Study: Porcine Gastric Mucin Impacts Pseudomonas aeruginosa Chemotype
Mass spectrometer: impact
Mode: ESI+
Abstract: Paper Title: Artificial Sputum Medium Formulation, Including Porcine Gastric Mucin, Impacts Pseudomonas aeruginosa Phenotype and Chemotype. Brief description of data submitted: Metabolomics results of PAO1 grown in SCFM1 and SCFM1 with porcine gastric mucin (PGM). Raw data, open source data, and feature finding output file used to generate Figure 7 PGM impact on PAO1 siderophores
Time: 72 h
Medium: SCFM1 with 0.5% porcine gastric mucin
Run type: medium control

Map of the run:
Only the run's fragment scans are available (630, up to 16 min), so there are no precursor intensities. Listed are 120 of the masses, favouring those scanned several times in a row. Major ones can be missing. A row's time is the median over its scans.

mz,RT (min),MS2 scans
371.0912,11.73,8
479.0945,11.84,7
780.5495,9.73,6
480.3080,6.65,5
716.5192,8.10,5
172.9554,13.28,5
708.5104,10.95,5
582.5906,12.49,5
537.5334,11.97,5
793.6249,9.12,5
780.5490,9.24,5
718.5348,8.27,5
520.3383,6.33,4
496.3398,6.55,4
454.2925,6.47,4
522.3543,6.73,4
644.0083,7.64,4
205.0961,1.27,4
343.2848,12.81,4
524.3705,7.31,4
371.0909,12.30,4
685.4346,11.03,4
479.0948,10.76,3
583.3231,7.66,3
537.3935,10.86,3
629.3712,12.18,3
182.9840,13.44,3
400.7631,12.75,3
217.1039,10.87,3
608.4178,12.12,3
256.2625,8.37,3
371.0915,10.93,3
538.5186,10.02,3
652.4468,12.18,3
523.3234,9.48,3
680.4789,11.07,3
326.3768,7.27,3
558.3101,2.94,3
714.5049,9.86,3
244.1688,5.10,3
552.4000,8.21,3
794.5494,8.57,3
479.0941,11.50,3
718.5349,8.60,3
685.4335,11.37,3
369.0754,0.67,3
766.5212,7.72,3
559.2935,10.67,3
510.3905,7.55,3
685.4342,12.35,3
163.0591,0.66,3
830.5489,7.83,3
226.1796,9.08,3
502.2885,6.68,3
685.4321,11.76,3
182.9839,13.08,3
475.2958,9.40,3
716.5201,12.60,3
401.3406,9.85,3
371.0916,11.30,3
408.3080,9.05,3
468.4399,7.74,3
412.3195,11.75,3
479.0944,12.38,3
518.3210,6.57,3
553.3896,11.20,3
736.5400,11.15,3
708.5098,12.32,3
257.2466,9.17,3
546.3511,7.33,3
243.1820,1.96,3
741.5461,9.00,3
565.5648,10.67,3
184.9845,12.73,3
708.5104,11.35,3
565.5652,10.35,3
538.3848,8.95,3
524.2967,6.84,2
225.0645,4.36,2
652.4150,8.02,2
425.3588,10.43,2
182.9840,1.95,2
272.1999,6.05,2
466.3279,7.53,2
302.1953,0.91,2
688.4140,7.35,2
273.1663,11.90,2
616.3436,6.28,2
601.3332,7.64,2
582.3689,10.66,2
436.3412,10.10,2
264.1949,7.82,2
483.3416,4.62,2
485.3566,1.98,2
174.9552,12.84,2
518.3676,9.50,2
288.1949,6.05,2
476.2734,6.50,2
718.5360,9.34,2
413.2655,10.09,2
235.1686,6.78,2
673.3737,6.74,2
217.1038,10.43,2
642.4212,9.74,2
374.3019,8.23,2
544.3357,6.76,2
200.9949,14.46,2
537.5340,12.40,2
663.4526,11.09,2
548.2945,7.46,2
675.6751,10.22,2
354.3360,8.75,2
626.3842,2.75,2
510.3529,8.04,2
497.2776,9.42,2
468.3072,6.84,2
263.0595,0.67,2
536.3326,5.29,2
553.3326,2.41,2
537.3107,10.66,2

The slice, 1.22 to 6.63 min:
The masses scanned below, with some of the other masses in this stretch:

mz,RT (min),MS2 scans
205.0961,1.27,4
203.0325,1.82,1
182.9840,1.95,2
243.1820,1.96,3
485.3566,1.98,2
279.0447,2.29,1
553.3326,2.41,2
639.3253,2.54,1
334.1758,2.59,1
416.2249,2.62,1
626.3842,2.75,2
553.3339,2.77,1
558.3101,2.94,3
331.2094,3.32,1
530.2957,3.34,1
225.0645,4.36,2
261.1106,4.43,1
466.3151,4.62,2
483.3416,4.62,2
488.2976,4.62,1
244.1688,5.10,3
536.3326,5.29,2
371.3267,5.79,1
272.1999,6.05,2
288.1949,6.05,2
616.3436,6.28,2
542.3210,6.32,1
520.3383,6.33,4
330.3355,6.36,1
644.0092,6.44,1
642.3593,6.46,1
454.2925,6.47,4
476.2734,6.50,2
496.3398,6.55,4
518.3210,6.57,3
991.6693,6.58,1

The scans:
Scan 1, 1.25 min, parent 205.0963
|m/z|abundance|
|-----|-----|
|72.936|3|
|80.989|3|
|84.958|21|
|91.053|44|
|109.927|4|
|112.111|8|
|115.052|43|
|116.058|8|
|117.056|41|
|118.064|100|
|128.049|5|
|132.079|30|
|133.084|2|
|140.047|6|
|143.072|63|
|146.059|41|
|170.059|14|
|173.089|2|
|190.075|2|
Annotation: C11H13N2O2+; most likely C11H12N2O2 as [M+H]+. No structure assigned. Confidence 0.95.

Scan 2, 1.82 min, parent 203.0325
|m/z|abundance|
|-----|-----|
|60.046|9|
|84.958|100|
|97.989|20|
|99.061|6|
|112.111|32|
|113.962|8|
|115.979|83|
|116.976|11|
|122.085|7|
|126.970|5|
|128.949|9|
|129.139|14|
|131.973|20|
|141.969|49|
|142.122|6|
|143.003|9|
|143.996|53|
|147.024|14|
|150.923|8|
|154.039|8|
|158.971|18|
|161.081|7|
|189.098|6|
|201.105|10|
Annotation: Reads as inorganic or metal-containing ion. This scan alone may not settle the call. Confidence 0.75.

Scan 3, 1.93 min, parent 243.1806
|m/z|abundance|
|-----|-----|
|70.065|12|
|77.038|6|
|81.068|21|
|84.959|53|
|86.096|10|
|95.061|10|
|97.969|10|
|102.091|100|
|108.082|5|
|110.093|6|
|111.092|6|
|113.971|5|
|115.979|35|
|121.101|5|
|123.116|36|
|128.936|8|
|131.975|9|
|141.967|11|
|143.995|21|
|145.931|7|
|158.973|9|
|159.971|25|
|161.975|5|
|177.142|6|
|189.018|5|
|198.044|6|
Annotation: By mass alone: 95.061 C5H7N2+, 86.096 C5H12N+, 70.065 C4H8N+. No confident formula. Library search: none.

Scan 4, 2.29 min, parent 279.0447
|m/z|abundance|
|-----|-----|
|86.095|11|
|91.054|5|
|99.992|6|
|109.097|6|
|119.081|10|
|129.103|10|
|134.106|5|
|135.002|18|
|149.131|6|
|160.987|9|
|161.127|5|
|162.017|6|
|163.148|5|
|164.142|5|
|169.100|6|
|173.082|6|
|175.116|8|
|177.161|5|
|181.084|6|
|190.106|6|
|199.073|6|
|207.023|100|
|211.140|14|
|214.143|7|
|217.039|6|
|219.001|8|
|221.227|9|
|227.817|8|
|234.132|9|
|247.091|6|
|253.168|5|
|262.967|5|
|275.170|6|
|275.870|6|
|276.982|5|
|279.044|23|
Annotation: By mass alone: 91.054 C7H7+. No confident formula. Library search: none.

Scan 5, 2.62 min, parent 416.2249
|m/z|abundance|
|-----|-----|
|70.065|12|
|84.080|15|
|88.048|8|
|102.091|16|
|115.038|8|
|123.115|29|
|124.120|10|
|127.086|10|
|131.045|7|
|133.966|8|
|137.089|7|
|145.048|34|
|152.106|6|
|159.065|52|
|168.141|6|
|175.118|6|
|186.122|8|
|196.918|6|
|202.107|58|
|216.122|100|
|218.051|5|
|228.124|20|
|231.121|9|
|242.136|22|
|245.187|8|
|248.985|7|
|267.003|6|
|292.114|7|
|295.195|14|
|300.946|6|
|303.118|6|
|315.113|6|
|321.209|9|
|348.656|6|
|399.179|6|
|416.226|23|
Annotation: C20H34NO8+; most likely C20H33NO8 as [M+H]+. No structure assigned. This scan alone may not settle the call. Confidence 0.78.

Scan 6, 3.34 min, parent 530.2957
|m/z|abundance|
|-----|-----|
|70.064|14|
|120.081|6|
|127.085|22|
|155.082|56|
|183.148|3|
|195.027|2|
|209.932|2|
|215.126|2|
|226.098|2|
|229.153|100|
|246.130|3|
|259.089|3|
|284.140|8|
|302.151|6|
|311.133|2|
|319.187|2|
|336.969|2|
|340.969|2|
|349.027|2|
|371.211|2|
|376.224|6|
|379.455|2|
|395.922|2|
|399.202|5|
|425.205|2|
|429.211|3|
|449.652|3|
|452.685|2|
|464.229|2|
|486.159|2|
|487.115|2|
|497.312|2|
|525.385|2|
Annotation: C27H40N5O6+; most likely C27H39N5O6 as [M+H]+. No structure assigned. Confidence 0.96.
Candidates for C27H39N5O6 [M+H]+, with the chance of each: CCC(C)C(NC(=O)C1CCCN1C(=O)C(Cc1ccccc1)NC(=O)C1CCCN1C(=O)CN)C(=O)O (49%) | CC(C)CC(NC(=O)C1CCCN1C(=O)C(Cc1ccccc1)NC(=O)C1CCCN1C(=O)CN)C(=O)O (21%) | none of these (30%)

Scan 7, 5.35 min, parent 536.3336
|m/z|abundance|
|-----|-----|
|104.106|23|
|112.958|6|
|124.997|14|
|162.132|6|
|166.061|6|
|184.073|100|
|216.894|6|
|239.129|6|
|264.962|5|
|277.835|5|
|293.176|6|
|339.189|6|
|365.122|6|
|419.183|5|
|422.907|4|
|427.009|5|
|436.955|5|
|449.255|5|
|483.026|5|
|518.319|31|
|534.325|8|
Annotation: Mass differences fit H2O to 518.319. C26H51NO8P+; most likely C26H50NO8P as [M+H]+. No structure assigned. Confidence 0.93.

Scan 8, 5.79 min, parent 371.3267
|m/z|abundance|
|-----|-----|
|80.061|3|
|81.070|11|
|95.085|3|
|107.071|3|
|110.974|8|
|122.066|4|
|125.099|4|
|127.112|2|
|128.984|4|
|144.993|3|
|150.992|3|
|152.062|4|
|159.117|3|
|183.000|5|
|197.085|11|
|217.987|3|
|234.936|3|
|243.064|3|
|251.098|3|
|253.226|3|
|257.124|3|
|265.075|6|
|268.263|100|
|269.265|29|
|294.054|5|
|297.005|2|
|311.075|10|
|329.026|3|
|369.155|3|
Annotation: Assigned ions: 268.263 C17H34NO+, 81.070 C6H9+. Ion formula C21H43N2O3+; adduct and structure open. Confidence 0.96.

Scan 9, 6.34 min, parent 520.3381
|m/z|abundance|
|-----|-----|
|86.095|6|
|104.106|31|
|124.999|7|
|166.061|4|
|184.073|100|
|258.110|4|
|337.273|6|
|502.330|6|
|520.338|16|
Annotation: Peaks explained: 184.073 C5H15NO4P+, 124.999 C2H6O4P+, 104.106 C5H14NO+, 86.095 C5H12N+. Level 3: LPC 18:2 | C26H50NO7P | [M+H]+.

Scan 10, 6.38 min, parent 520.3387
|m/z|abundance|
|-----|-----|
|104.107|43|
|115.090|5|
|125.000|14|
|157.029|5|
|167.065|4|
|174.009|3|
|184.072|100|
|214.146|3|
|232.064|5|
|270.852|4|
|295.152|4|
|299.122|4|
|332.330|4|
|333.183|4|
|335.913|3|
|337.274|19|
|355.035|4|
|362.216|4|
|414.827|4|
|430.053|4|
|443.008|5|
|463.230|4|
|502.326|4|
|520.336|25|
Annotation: Peaks explained: 502.326 C26H49NO6P+, 184.072 C5H15NO4P+, 104.107 C5H14NO+. LPC 18:2, C26H50NO7P, [M+H]+; lysophosphatidylcholine by its class-specific fragments.

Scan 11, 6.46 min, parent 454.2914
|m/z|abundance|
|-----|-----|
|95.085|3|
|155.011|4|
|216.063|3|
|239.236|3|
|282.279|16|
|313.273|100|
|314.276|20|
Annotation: Lipid: LPE 16:0 (C21H44NO7P, [M+H]+).

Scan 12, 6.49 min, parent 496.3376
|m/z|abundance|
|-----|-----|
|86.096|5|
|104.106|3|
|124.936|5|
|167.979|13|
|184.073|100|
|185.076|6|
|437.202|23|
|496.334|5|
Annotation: lysophosphatidylcholine; LPC 16:0; C24H50NO7P; [M+H]+. Branching and the place of the chain on the backbone are not determined.

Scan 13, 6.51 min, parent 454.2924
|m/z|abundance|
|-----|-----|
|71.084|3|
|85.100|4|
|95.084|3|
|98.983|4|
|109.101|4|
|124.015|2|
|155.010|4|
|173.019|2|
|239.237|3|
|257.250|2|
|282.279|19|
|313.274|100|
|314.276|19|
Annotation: Level 3: LPE 16:0 | C21H44NO7P | [M+H]+. Branching and the place of the chain on the backbone are not determined.

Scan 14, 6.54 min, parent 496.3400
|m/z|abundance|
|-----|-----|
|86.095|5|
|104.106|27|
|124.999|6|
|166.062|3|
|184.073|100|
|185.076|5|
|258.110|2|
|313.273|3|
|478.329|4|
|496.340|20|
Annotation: Level 3: LPC 16:0 | C24H50NO7P | [M+H]+. The spectrum gives chain length, not branching or attachment site.

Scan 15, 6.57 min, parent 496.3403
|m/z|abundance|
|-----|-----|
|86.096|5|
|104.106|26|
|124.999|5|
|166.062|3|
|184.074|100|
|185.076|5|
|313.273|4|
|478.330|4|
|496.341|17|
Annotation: Lipid: LPC 16:0 (C24H50NO7P, [M+H]+).

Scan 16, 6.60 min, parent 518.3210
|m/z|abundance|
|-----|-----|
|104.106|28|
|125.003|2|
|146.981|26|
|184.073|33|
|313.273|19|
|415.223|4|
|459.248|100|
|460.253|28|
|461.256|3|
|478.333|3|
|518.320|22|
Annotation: Appears at about the same time as scan 12, and together they fit one molecule, C24H50NO7P, as [M+H]+ there and [M+Na]+ here. Lipid LPC 16:0 (C24H50NO7P, [M+Na]+); chains and positions are not fixed. Confidence 0.95.

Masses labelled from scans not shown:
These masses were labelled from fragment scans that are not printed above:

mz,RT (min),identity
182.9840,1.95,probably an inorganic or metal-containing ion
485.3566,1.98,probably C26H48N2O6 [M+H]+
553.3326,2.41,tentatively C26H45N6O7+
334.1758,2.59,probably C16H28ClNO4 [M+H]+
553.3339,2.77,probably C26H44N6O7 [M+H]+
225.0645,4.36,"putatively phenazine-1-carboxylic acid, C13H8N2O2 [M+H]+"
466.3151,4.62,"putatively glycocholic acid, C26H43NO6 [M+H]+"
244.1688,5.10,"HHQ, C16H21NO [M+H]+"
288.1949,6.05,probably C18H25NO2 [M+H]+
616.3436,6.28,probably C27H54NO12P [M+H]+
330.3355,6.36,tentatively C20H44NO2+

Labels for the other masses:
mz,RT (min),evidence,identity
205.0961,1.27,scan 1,probably C11H12N2O2 [M+H]+
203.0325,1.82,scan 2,probably an inorganic or metal-containing ion
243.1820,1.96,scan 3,unknown
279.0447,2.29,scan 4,unknown
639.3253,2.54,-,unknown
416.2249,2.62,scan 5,probably C20H33NO8 [M+H]+
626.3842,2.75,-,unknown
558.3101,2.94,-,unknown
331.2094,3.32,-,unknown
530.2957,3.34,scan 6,probably C27H39N5O6 [M+H]+
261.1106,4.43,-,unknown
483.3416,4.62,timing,probably [M+NH4]+ of the molecule that gives 466.3151 (putatively glycocholic acid)
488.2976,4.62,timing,probably [M+Na]+ of the molecule that gives 466.3151 (putatively glycocholic acid)
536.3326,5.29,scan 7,probably C26H50NO8P [M+H]+
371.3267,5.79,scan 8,C21H43N2O3+
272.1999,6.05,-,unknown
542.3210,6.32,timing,probably [M+Na]+ of the molecule that gives 520.3383 (LPC 18:2)
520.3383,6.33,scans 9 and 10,"LPC 18:2, C26H50NO7P [M+H]+"
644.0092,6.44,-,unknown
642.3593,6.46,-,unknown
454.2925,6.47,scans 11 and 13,"LPE 16:0, C21H44NO7P [M+H]+"
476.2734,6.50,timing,probably [M+Na]+ of the molecule that gives 454.2925 (LPE 16:0)
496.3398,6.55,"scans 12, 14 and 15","LPC 16:0, C24H50NO7P [M+H]+"
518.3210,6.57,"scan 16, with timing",probably [M+Na]+ of the molecule that gives 496.3398 (LPC 16:0)
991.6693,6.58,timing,probably [2M+H]+ of the molecule that gives 496.3398 (LPC 16:0)

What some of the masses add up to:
- At 4.62 min, 3 masses probably come from one molecule, putatively glycocholic acid (C26H43NO6): 466.3151 [M+H]+, 488.2976 [M+Na]+ and 483.3416 [M+NH4]+.
- At 6.33 min, 2 masses probably come from one molecule, LPC 18:2 (C26H50NO7P): 520.3383 [M+H]+ and 542.3210 [M+Na]+.
- At 6.47 min, 2 masses probably come from one molecule, LPE 16:0 (C21H44NO7P): 454.2925 [M+H]+ and 476.2734 [M+Na]+.
- At 6.55 min, 3 masses probably come from one molecule, LPC 16:0 (C24H50NO7P): 496.3398 [M+H]+, 518.3210 [M+Na]+ and 991.6693 [2M+H]+.